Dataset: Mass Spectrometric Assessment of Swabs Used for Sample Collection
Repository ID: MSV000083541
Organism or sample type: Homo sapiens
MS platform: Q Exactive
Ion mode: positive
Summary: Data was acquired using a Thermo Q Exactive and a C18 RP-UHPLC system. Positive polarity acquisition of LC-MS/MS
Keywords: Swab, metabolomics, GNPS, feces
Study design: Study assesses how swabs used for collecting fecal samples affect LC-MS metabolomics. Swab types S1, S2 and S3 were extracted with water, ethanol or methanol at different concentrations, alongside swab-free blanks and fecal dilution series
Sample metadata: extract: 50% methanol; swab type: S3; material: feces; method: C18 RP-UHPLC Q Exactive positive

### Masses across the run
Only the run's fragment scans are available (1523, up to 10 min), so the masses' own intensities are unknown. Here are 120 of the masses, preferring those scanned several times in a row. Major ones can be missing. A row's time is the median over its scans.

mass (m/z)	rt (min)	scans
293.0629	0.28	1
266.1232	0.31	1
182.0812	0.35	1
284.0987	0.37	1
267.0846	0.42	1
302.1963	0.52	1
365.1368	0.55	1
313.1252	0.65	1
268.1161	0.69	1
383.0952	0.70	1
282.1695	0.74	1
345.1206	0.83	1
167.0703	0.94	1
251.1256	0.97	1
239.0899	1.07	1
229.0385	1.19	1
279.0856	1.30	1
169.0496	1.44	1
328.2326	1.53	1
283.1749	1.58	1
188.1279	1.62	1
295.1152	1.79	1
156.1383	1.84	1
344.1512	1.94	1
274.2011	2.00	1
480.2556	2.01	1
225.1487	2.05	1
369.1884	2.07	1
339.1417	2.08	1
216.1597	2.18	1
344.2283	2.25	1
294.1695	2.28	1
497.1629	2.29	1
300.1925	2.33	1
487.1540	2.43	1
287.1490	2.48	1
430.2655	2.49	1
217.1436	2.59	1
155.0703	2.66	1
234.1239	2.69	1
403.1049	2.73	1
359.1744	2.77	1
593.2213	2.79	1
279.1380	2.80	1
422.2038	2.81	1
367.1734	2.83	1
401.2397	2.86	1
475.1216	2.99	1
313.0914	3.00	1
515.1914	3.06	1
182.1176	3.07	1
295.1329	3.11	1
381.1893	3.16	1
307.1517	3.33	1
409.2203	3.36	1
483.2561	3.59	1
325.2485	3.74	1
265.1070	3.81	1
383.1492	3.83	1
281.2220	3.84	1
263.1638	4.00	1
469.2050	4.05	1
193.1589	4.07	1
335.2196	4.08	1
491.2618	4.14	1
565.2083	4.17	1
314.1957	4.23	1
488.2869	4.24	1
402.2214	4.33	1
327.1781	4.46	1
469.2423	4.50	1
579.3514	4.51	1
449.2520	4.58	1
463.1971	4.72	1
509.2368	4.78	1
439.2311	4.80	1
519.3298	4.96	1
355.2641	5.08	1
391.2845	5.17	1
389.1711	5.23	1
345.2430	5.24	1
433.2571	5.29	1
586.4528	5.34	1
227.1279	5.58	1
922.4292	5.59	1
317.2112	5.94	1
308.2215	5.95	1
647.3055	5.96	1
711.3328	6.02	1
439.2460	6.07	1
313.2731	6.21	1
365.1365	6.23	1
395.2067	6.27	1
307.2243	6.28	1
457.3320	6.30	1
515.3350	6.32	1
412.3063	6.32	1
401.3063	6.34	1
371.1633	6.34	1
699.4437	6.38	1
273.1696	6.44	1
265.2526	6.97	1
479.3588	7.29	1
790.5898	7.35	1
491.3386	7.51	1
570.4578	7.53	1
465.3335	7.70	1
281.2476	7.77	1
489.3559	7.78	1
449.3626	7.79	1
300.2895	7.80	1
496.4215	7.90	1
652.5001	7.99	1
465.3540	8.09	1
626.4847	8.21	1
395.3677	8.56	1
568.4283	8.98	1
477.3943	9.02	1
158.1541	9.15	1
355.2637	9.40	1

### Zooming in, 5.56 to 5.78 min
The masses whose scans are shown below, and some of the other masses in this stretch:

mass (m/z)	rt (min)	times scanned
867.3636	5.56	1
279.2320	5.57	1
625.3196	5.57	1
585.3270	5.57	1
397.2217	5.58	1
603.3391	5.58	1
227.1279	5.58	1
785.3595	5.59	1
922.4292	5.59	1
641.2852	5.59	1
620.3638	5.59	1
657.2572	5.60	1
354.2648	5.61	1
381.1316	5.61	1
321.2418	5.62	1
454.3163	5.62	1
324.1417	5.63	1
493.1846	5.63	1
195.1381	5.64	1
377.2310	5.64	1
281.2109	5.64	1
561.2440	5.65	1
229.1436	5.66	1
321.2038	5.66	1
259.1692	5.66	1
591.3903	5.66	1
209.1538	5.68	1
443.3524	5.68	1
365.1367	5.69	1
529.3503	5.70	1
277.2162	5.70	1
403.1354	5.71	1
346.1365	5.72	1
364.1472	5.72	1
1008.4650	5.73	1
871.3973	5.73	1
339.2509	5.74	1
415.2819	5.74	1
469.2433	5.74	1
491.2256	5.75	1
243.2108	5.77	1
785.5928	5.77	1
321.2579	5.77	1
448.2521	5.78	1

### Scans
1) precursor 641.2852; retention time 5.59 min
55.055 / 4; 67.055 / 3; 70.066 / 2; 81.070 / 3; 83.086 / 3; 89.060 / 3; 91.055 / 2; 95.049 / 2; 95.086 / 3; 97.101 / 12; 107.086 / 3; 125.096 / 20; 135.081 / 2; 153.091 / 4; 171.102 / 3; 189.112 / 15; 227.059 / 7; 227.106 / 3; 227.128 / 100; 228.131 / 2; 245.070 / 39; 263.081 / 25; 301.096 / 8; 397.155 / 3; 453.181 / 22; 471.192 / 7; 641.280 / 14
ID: Fragments with one fitting formula: 125.096 C8H13O+, 97.101 C7H13+. Tentative formulas, best first: C29H45N4O10S+ 0.09. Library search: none.

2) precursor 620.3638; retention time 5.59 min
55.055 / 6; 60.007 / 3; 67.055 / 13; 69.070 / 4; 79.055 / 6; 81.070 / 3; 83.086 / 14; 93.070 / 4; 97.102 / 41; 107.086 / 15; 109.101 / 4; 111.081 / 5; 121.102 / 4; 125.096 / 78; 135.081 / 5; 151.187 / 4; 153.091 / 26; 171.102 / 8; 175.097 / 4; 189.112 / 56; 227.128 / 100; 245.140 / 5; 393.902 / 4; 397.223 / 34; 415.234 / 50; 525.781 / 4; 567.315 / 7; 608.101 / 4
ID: Best ion formula, uncertain: C30H54NO12+.
Peak formulas, by exact mass:
55.055: C4H7+
67.055: C5H7+
69.070: C5H9+
79.055: C6H7+
83.086: C6H11+
93.070: C7H9+
97.102: C7H13+
107.086: C8H11+
109.101: C8H13+
111.081: C7H11O+
121.102: C9H13+
125.096: C8H13O+
135.081: C9H11O+
153.091: C9H13O2+
171.102: C9H15O3+
189.112: C9H17O4+
227.128: C12H19O4+
397.223: C21H33O7+
415.234: C21H35O8+
567.315: C30H47O10+ (2 H2O + NH3 lost)

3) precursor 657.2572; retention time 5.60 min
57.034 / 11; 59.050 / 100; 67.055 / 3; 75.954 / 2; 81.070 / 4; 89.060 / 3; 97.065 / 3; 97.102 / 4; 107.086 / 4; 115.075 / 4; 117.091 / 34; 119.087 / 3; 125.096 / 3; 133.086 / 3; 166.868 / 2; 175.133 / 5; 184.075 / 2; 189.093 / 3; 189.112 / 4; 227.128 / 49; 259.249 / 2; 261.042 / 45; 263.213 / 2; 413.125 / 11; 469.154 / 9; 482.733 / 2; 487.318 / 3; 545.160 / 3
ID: Fragments with one fitting formula: 117.091 C6H13O2+, 59.050 C3H7O+, 57.034 C3H5O+. Tentative formulas, best first: C38H38N2NaO7+ 0.09. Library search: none.

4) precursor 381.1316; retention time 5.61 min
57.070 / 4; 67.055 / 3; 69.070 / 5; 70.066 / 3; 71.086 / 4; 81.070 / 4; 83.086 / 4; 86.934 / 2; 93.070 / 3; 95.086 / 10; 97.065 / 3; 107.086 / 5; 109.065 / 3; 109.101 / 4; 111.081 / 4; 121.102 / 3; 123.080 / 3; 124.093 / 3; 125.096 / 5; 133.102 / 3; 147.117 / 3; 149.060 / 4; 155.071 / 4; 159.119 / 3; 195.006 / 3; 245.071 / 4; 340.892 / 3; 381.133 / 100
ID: Fragments with one fitting formula: 155.071 C8H11O3+, 147.117 C11H15+, 133.102 C10H13+, 125.096 C8H13O+, 121.102 C9H13+, 111.081 C7H11O+, 109.101 C8H13+, 109.065 C7H9O+, 107.086 C8H11+, 97.065 C6H9O+, 95.086 C7H11+, 93.070 C7H9+, 83.086 C6H11+, 81.070 C6H9+, 71.086 C5H11+, 70.066 C4H8N+, 69.070 C5H9+, 67.055 C5H7+, 57.070 C4H9+. Possible markers: 70.066 (proline immonium). No formula scored well. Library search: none.

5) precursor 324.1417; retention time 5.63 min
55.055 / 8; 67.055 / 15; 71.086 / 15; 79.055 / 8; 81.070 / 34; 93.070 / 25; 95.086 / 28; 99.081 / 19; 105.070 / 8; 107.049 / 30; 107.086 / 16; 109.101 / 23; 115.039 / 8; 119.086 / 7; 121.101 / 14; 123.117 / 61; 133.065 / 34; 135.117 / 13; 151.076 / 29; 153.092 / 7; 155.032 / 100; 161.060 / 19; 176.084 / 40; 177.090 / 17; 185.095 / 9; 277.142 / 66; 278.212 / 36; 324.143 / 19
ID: Best ion formula, uncertain: C14H23NNaO6+. (p = 0.56).
Peak formulas, by exact mass:
55.055: C4H7+
67.055: C5H7+
71.086: C5H11+
79.055: C6H7+
81.070: C6H9+
93.070: C7H9+
95.086: C7H11+
99.081: C6H11O+
105.070: C8H9+
107.049: C7H7O+
107.086: C8H11+
109.101: C8H13+
115.039: C5H7O3+
119.086: C9H11+
121.101: C9H13+
123.117: C9H15+
133.065: C9H9O+
135.117: C10H15+ (C4H8NNaO6 lost)
151.076: C9H11O2+ (C5H12NNaO4 lost)
153.092: C9H13O2+ (C5H10NNaO4 lost)
155.032: C5H8NaO4+ (C9H15NO2 lost)
161.060: C10H9O2+
176.084: C11H12O2+•
324.143: C14H23NNaO6+ precursor

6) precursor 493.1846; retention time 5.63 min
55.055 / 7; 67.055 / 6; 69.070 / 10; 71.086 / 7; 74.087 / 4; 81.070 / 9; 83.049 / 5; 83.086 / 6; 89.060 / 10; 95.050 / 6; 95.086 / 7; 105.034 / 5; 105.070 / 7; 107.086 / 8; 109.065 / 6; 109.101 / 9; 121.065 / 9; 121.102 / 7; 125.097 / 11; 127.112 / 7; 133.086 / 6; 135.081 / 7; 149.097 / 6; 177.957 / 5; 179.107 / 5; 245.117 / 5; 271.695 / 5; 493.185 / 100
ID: Best ion formula, uncertain: C26H30NaO8+. A better scan would help confirm this. (p = 0.73).
Peak formulas, by exact mass:
55.055: C4H7+
67.055: C5H7+
69.070: C5H9+
71.086: C5H11+
81.070: C6H9+
83.049: C5H7O+
83.086: C6H11+
89.060: C4H9O2+
95.050: C6H7O+
95.086: C7H11+
105.034: C7H5O+
105.070: C8H9+
107.086: C8H11+
109.065: C7H9O+
109.101: C8H13+
121.065: C8H9O+
121.102: C9H13+
125.097: C8H13O+
127.112: C8H15O+
133.086: C6H13O3+
135.081: C9H11O+
149.097: C10H13O+
179.107: C11H15O2+
245.117: C15H17O3+
493.185: C26H30NaO8+ precursor

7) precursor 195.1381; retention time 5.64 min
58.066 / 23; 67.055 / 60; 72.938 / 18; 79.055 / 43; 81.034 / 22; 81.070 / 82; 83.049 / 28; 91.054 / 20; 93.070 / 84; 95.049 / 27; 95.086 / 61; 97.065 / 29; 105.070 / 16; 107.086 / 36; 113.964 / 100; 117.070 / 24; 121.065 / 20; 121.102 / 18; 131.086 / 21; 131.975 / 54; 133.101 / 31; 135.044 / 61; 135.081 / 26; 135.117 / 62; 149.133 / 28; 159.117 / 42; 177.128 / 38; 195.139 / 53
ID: Likely formula C12H18O2 ([M+H]+, ion C12H19O2+). (p = 0.92).
Peak formulas, by exact mass:
67.055: C5H7+ (C7H12O2 lost)
79.055: C6H7+ (C6H12O2 lost)
81.034: C5H5O+ (C7H14O lost)
81.070: C6H9+ (C6H10O2 lost)
83.049: C5H7O+ (C7H12O lost)
91.054: C7H7+ (C5H12O2 lost)
93.070: C7H9+ (C5H10O2 lost)
95.049: C6H7O+ (C6H12O lost)
95.086: C7H11+ (C5H8O2 lost)
97.065: C6H9O+ (C6H10O lost)
105.070: C8H9+ (C4H10O2 lost)
107.086: C8H11+ (C4H8O2 lost)
117.070: C9H9+
121.065: C8H9O+ (C4H10O lost)
121.102: C9H13+ (C3H6O2 lost)
131.086: C10H11+
133.101: C10H13+ (C2H6O2 lost)
135.081: C9H11O+ (C3H8O lost)
135.117: C10H15+ (C2H4O2 lost)
149.133: C11H17+ (CH2O2 lost)
159.117: C12H15+ (2 H2O lost)
177.128: C12H17O+ (H2O lost)
195.139: C12H19O2+ precursor

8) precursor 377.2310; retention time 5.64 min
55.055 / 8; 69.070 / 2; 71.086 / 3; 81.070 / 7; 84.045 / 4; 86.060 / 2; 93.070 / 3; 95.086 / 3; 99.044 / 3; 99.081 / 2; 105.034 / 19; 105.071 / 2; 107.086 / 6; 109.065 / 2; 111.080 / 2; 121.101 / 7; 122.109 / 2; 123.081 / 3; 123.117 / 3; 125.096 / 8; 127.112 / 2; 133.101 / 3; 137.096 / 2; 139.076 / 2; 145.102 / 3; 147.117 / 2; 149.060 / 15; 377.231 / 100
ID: Best ion formula, uncertain: C22H33O5+. A better scan would help confirm this. (p = 0.81).
Peak formulas, by exact mass:
55.055: C4H7+
69.070: C5H9+
71.086: C5H11+
81.070: C6H9+
93.070: C7H9+
95.086: C7H11+
99.044: C5H7O2+
99.081: C6H11O+
105.034: C7H5O+
105.071: C8H9+
107.086: C8H11+
109.065: C7H9O+
111.080: C7H11O+
121.101: C9H13+
123.081: C8H11O+
123.117: C9H15+
125.096: C8H13O+
127.112: C8H15O+
133.101: C10H13+
137.096: C9H13O+
139.076: C8H11O2+
145.102: C11H13+
147.117: C11H15+
149.060: C9H9O2+
377.231: C22H33O5+ precursor

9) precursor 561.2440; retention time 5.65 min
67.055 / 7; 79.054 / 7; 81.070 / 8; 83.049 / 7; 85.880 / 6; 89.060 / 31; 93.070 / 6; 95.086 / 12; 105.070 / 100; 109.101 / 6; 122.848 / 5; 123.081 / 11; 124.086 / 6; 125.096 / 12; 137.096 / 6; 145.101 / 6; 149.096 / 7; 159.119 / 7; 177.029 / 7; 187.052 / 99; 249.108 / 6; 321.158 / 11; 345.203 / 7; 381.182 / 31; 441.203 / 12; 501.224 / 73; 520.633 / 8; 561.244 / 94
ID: Mass differences fit C2H4O2 to 501.224, C6H12O6 to 381.182. Fragments with one fitting formula: 145.101 C11H13+, 137.096 C9H13O+, 125.096 C8H13O+, 123.081 C8H11O+, 109.101 C8H13+, 105.070 C8H9+, 95.086 C7H11+, 93.070 C7H9+, 89.060 C4H9O2+, 83.049 C5H7O+, 81.070 C6H9+, 79.054 C6H7+, 67.055 C5H7+. Possible markers: 89.060 (polyethylene glycol unit). No formula scored well. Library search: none.

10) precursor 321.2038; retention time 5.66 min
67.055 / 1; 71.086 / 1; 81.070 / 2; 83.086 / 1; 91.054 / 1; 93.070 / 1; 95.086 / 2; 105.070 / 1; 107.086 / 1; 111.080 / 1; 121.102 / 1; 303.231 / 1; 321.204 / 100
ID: Likely formula C17H30O4 ([M+Na]+, ion C17H30NaO4+). Another ion of the same compound would help confirm this. (p = 0.83).
Peak formulas, by exact mass:
67.055: C5H7+
71.086: C5H11+
81.070: C6H9+
83.086: C6H11+
91.054: C7H7+
93.070: C7H9+
95.086: C7H11+
105.070: C8H9+
107.086: C8H11+
111.080: C7H11O+
121.102: C9H13+
321.204: C17H30NaO4+ precursor

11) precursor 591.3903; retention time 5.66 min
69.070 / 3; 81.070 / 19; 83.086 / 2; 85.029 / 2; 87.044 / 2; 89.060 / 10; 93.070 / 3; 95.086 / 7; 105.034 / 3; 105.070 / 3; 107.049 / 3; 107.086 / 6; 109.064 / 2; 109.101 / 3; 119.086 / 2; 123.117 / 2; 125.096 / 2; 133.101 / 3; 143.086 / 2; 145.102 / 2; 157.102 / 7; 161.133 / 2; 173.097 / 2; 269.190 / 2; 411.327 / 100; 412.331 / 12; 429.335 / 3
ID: Best ion formula, uncertain: C34H55O8+. (p = 0.59).
Peak formulas, by exact mass:
81.070: C6H9+
95.086: C7H11+
107.086: C8H11+
157.102: C12H13+
411.327: C28H43O2+ (C6H12O6 lost)

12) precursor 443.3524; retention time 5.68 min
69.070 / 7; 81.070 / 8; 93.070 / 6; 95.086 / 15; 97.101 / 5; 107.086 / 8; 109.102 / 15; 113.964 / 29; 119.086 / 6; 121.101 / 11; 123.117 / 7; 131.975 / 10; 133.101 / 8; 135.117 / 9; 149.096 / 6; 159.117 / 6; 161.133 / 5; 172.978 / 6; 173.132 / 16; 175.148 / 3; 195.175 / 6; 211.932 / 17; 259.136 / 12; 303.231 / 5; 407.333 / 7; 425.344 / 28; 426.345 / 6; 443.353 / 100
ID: Best ion formula, uncertain: C29H47O3+. (p = 0.60).
Peak formulas, by exact mass:
69.070: C5H9+
81.070: C6H9+
93.070: C7H9+
95.086: C7H11+
97.101: C7H13+
107.086: C8H11+
109.102: C8H13+
119.086: C9H11+
121.101: C9H13+
123.117: C9H15+
133.101: C10H13+
135.117: C10H15+
149.096: C10H13O+
159.117: C12H15+
161.133: C12H17+
173.132: C13H17+
175.148: C13H19+
195.175: C13H23O+
407.333: C29H43O+ (2 H2O lost)
425.344: C29H45O2+ (H2O lost)
443.353: C29H47O3+ precursor
Chance of each structure for C29H46O3 [M+H]+:
CC1(O)CCC2(C)CCC3(C)C(=CC(=O)C4C5(C)CCC(O)C(C)(C)C5CCC43C)C2C1 (0.26)
none of these (0.74)

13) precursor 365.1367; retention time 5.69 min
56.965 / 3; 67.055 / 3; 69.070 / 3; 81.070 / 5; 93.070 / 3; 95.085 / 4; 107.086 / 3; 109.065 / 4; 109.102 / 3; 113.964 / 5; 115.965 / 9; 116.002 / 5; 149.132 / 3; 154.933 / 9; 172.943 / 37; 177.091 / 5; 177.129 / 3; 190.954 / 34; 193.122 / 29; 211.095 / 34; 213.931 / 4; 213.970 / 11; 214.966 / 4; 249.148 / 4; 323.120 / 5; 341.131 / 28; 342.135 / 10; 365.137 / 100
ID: Best ion formula, uncertain: C20H22NaO5+. Another ion of the same compound would help confirm this.

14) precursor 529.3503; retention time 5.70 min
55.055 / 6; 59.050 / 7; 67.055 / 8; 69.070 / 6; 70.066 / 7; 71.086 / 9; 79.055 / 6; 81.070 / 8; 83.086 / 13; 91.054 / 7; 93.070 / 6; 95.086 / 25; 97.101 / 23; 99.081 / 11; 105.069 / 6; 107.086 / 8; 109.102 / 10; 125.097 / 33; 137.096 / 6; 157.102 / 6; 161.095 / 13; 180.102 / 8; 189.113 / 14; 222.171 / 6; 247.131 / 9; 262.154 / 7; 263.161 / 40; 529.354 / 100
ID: Fragments with one fitting formula: 157.102 C12H13+, 137.096 C9H13O+, 125.097 C8H13O+, 109.102 C8H13+, 107.086 C8H11+, 105.069 C8H9+, 99.081 C6H11O+, 97.101 C7H13+, 95.086 C7H11+, 93.070 C7H9+, 83.086 C6H11+, 81.070 C6H9+, 79.055 C6H7+, 71.086 C5H11+, 70.066 C4H8N+, 69.070 C5H9+, 67.055 C5H7+, 59.050 C3H7O+, 55.055 C4H7+. Possible markers: 70.066 (proline immonium). No formula scored well. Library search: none.

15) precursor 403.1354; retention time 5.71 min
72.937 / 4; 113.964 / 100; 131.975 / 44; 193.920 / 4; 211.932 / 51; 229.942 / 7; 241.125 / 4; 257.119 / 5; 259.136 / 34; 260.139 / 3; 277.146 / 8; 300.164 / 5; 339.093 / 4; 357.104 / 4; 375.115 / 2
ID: Likely iron adduct ion: FeC16H31N2O4S+. (p = 0.83)

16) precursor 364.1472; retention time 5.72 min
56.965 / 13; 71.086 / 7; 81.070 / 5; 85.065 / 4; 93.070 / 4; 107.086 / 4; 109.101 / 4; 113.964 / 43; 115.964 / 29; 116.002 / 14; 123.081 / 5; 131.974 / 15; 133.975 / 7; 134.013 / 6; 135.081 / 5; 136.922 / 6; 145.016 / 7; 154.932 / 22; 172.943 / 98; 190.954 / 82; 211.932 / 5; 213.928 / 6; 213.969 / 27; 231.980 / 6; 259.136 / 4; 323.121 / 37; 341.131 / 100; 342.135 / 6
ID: Fragments with one fitting formula: 135.081 C9H11O+, 71.086 C5H11+. No formula scored well. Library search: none.

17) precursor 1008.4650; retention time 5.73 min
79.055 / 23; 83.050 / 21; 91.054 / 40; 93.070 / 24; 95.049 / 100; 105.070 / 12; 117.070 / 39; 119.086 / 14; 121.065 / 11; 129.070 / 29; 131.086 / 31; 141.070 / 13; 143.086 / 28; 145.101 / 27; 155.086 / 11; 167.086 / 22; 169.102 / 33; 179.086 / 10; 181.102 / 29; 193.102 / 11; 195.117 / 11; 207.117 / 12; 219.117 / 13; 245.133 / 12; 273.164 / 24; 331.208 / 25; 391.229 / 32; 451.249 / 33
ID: Fragments with one fitting formula: 169.102 C13H13+, 155.086 C12H11+, 145.101 C11H13+, 143.086 C11H11+, 141.070 C11H9+, 131.086 C10H11+, 129.070 C10H9+, 121.065 C8H9O+, 119.086 C9H11+, 117.070 C9H9+, 105.070 C8H9+, 95.049 C6H7O+, 93.070 C7H9+, 91.054 C7H7+, 83.050 C5H7O+, 79.055 C6H7+. Possible markers: 91.054 (benzyl or tropylium). No formula scored well. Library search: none.

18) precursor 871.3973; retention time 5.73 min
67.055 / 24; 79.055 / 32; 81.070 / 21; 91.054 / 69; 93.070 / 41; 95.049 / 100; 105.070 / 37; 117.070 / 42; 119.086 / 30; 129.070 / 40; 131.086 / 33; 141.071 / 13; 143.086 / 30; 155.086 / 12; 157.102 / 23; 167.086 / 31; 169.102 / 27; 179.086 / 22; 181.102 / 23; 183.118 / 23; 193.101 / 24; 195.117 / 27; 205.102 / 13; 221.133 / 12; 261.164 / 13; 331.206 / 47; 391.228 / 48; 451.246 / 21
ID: Fragments with one fitting formula: 157.102 C12H13+, 155.086 C12H11+, 143.086 C11H11+, 141.071 C11H9+, 131.086 C10H11+, 129.070 C10H9+, 119.086 C9H11+, 117.070 C9H9+, 105.070 C8H9+, 95.049 C6H7O+, 93.070 C7H9+, 91.054 C7H7+, 81.070 C6H9+, 79.055 C6H7+, 67.055 C5H7+. Possible markers: 91.054 (benzyl or tropylium). No formula scored well. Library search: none.

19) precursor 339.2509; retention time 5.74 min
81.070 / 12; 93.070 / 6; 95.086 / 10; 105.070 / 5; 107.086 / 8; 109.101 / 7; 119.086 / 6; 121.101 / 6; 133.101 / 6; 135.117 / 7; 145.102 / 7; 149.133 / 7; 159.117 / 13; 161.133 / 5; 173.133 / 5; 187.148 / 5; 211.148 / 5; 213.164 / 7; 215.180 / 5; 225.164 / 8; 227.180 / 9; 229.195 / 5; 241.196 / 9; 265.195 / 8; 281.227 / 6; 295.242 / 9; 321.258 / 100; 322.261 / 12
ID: Best ion formula, uncertain: C18H36NaO4+. The call may need more than this one scan.

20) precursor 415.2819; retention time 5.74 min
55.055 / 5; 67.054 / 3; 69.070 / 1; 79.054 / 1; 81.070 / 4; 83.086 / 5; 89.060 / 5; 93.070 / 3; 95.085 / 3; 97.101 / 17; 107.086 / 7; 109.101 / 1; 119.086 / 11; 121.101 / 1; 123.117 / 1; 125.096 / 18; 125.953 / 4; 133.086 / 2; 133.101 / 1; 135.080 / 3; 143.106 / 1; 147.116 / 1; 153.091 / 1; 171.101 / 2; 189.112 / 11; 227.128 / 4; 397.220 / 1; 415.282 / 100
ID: Composition C24H40NaO4+; not identified further. A better scan would help confirm this. (p = 0.93).
Peak formulas, by exact mass:
55.055: C4H7+
67.054: C5H7+
69.070: C5H9+
79.054: C6H7+
81.070: C6H9+
83.086: C6H11+
93.070: C7H9+
95.085: C7H11+
97.101: C7H13+
107.086: C8H11+
109.101: C8H13+
119.086: C9H11+
121.101: C9H13+
123.117: C9H15+
125.096: C8H13O+
133.101: C10H13+
135.080: C9H11O+
143.106: C8H15O2+
153.091: C9H13O2+
171.101: C9H15O3+
189.112: C9H17O4+
227.128: C12H19O4+ (C12H21Na lost)
415.282: C24H40NaO4+ precursor
Chance of each structure for C24H40O4 [M+Na]+:
ChenoDeoxyCholic acid, CC(CCC(=O)O)C1CCC2C3C(O)CC4CC(O)CCC4(C)C3CCC12C (0.25)
none of these (0.75)

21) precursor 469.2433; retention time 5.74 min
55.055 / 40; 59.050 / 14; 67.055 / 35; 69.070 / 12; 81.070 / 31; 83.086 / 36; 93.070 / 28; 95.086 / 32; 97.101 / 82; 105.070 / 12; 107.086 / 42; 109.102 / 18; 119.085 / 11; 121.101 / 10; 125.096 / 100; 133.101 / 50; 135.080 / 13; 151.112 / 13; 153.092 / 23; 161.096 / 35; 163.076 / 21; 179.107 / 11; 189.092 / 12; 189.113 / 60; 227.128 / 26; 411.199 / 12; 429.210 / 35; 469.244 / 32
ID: Best ion formula, uncertain: C24H37O9+. (p = 0.57).
Peak formulas, by exact mass:
55.055: C4H7+
59.050: C3H7O+
67.055: C5H7+
69.070: C5H9+
81.070: C6H9+
83.086: C6H11+
93.070: C7H9+
95.086: C7H11+
97.101: C7H13+
105.070: C8H9+
107.086: C8H11+
109.102: C8H13+
119.085: C9H11+
121.101: C9H13+
125.096: C8H13O+
133.101: C10H13+
135.080: C9H11O+
151.112: C10H15O+
153.092: C9H13O2+
161.096: C11H13O+
163.076: C10H11O2+
179.107: C11H15O2+
189.092: C12H13O2+
189.113: C9H17O4+
227.128: C12H19O4+
469.244: C24H37O9+ precursor

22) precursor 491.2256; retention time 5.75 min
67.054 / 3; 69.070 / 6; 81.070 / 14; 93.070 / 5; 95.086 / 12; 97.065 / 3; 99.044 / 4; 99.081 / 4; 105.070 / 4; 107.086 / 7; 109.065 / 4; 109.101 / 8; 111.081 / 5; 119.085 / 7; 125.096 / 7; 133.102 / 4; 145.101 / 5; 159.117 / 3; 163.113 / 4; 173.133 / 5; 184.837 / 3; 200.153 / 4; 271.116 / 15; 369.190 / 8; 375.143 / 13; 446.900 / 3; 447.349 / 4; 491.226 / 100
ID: Likely formula C24H36O9 ([M+Na]+, ion C24H36NaO9+). A better scan would help confirm this. (p = 0.78).
Peak formulas, by exact mass:
67.054: C5H7+
69.070: C5H9+
81.070: C6H9+
93.070: C7H9+
95.086: C7H11+
97.065: C6H9O+
99.044: C5H7O2+
99.081: C6H11O+
105.070: C8H9+
107.086: C8H11+
109.065: C7H9O+
109.101: C8H13+
111.081: C7H11O+
119.085: C9H11+
125.096: C8H13O+
133.102: C10H13+
145.101: C11H13+
159.117: C12H15+
173.133: C13H17+
271.116: C11H20NaO6+
375.143: C18H24NaO7+ (C6H12O2 lost)
491.226: C24H36NaO9+ precursor

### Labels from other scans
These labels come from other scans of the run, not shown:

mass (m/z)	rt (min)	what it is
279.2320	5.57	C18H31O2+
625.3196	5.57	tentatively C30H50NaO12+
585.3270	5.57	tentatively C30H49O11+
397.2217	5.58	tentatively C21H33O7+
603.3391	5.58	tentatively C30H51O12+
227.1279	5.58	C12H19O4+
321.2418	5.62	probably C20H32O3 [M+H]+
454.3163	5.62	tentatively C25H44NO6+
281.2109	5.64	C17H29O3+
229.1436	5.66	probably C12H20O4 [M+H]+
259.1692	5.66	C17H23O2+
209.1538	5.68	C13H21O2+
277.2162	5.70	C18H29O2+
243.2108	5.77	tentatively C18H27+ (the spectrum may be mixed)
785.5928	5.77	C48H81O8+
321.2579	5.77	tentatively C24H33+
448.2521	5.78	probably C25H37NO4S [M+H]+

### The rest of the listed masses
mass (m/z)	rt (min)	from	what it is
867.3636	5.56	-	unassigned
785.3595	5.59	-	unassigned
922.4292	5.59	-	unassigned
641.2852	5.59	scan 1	unassigned
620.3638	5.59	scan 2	tentatively C30H54NO12+
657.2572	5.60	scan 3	unassigned
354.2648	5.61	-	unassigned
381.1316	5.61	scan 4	unassigned
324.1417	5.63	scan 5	tentatively C14H23NNaO6+
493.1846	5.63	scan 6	tentatively C26H30NaO8+
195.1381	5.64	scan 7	probably C12H18O2 [M+H]+
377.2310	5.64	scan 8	tentatively C22H33O5+
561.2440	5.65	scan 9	unassigned
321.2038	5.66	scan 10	probably C17H30O4 [M+Na]+
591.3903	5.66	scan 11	tentatively C34H55O8+
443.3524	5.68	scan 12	tentatively C29H47O3+
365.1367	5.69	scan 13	tentatively C20H22NaO5+
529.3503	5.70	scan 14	unassigned
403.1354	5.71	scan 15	probably an iron adduct ion
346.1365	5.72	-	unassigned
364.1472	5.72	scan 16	unassigned
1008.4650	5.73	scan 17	unassigned
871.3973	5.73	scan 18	unassigned
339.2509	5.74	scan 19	tentatively C18H36NaO4+
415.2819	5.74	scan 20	probably C24H40NaO4+
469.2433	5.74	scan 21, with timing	probably [M+H]+ of the molecule that gives 491.2256 (C24H36O9)
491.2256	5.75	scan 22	probably C24H36O9 [M+Na]+

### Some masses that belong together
- At 5.75 min, 2 masses probably come from one molecule, C24H36O9: 491.2256 [M+Na]+ and 469.2433 [M+H]+.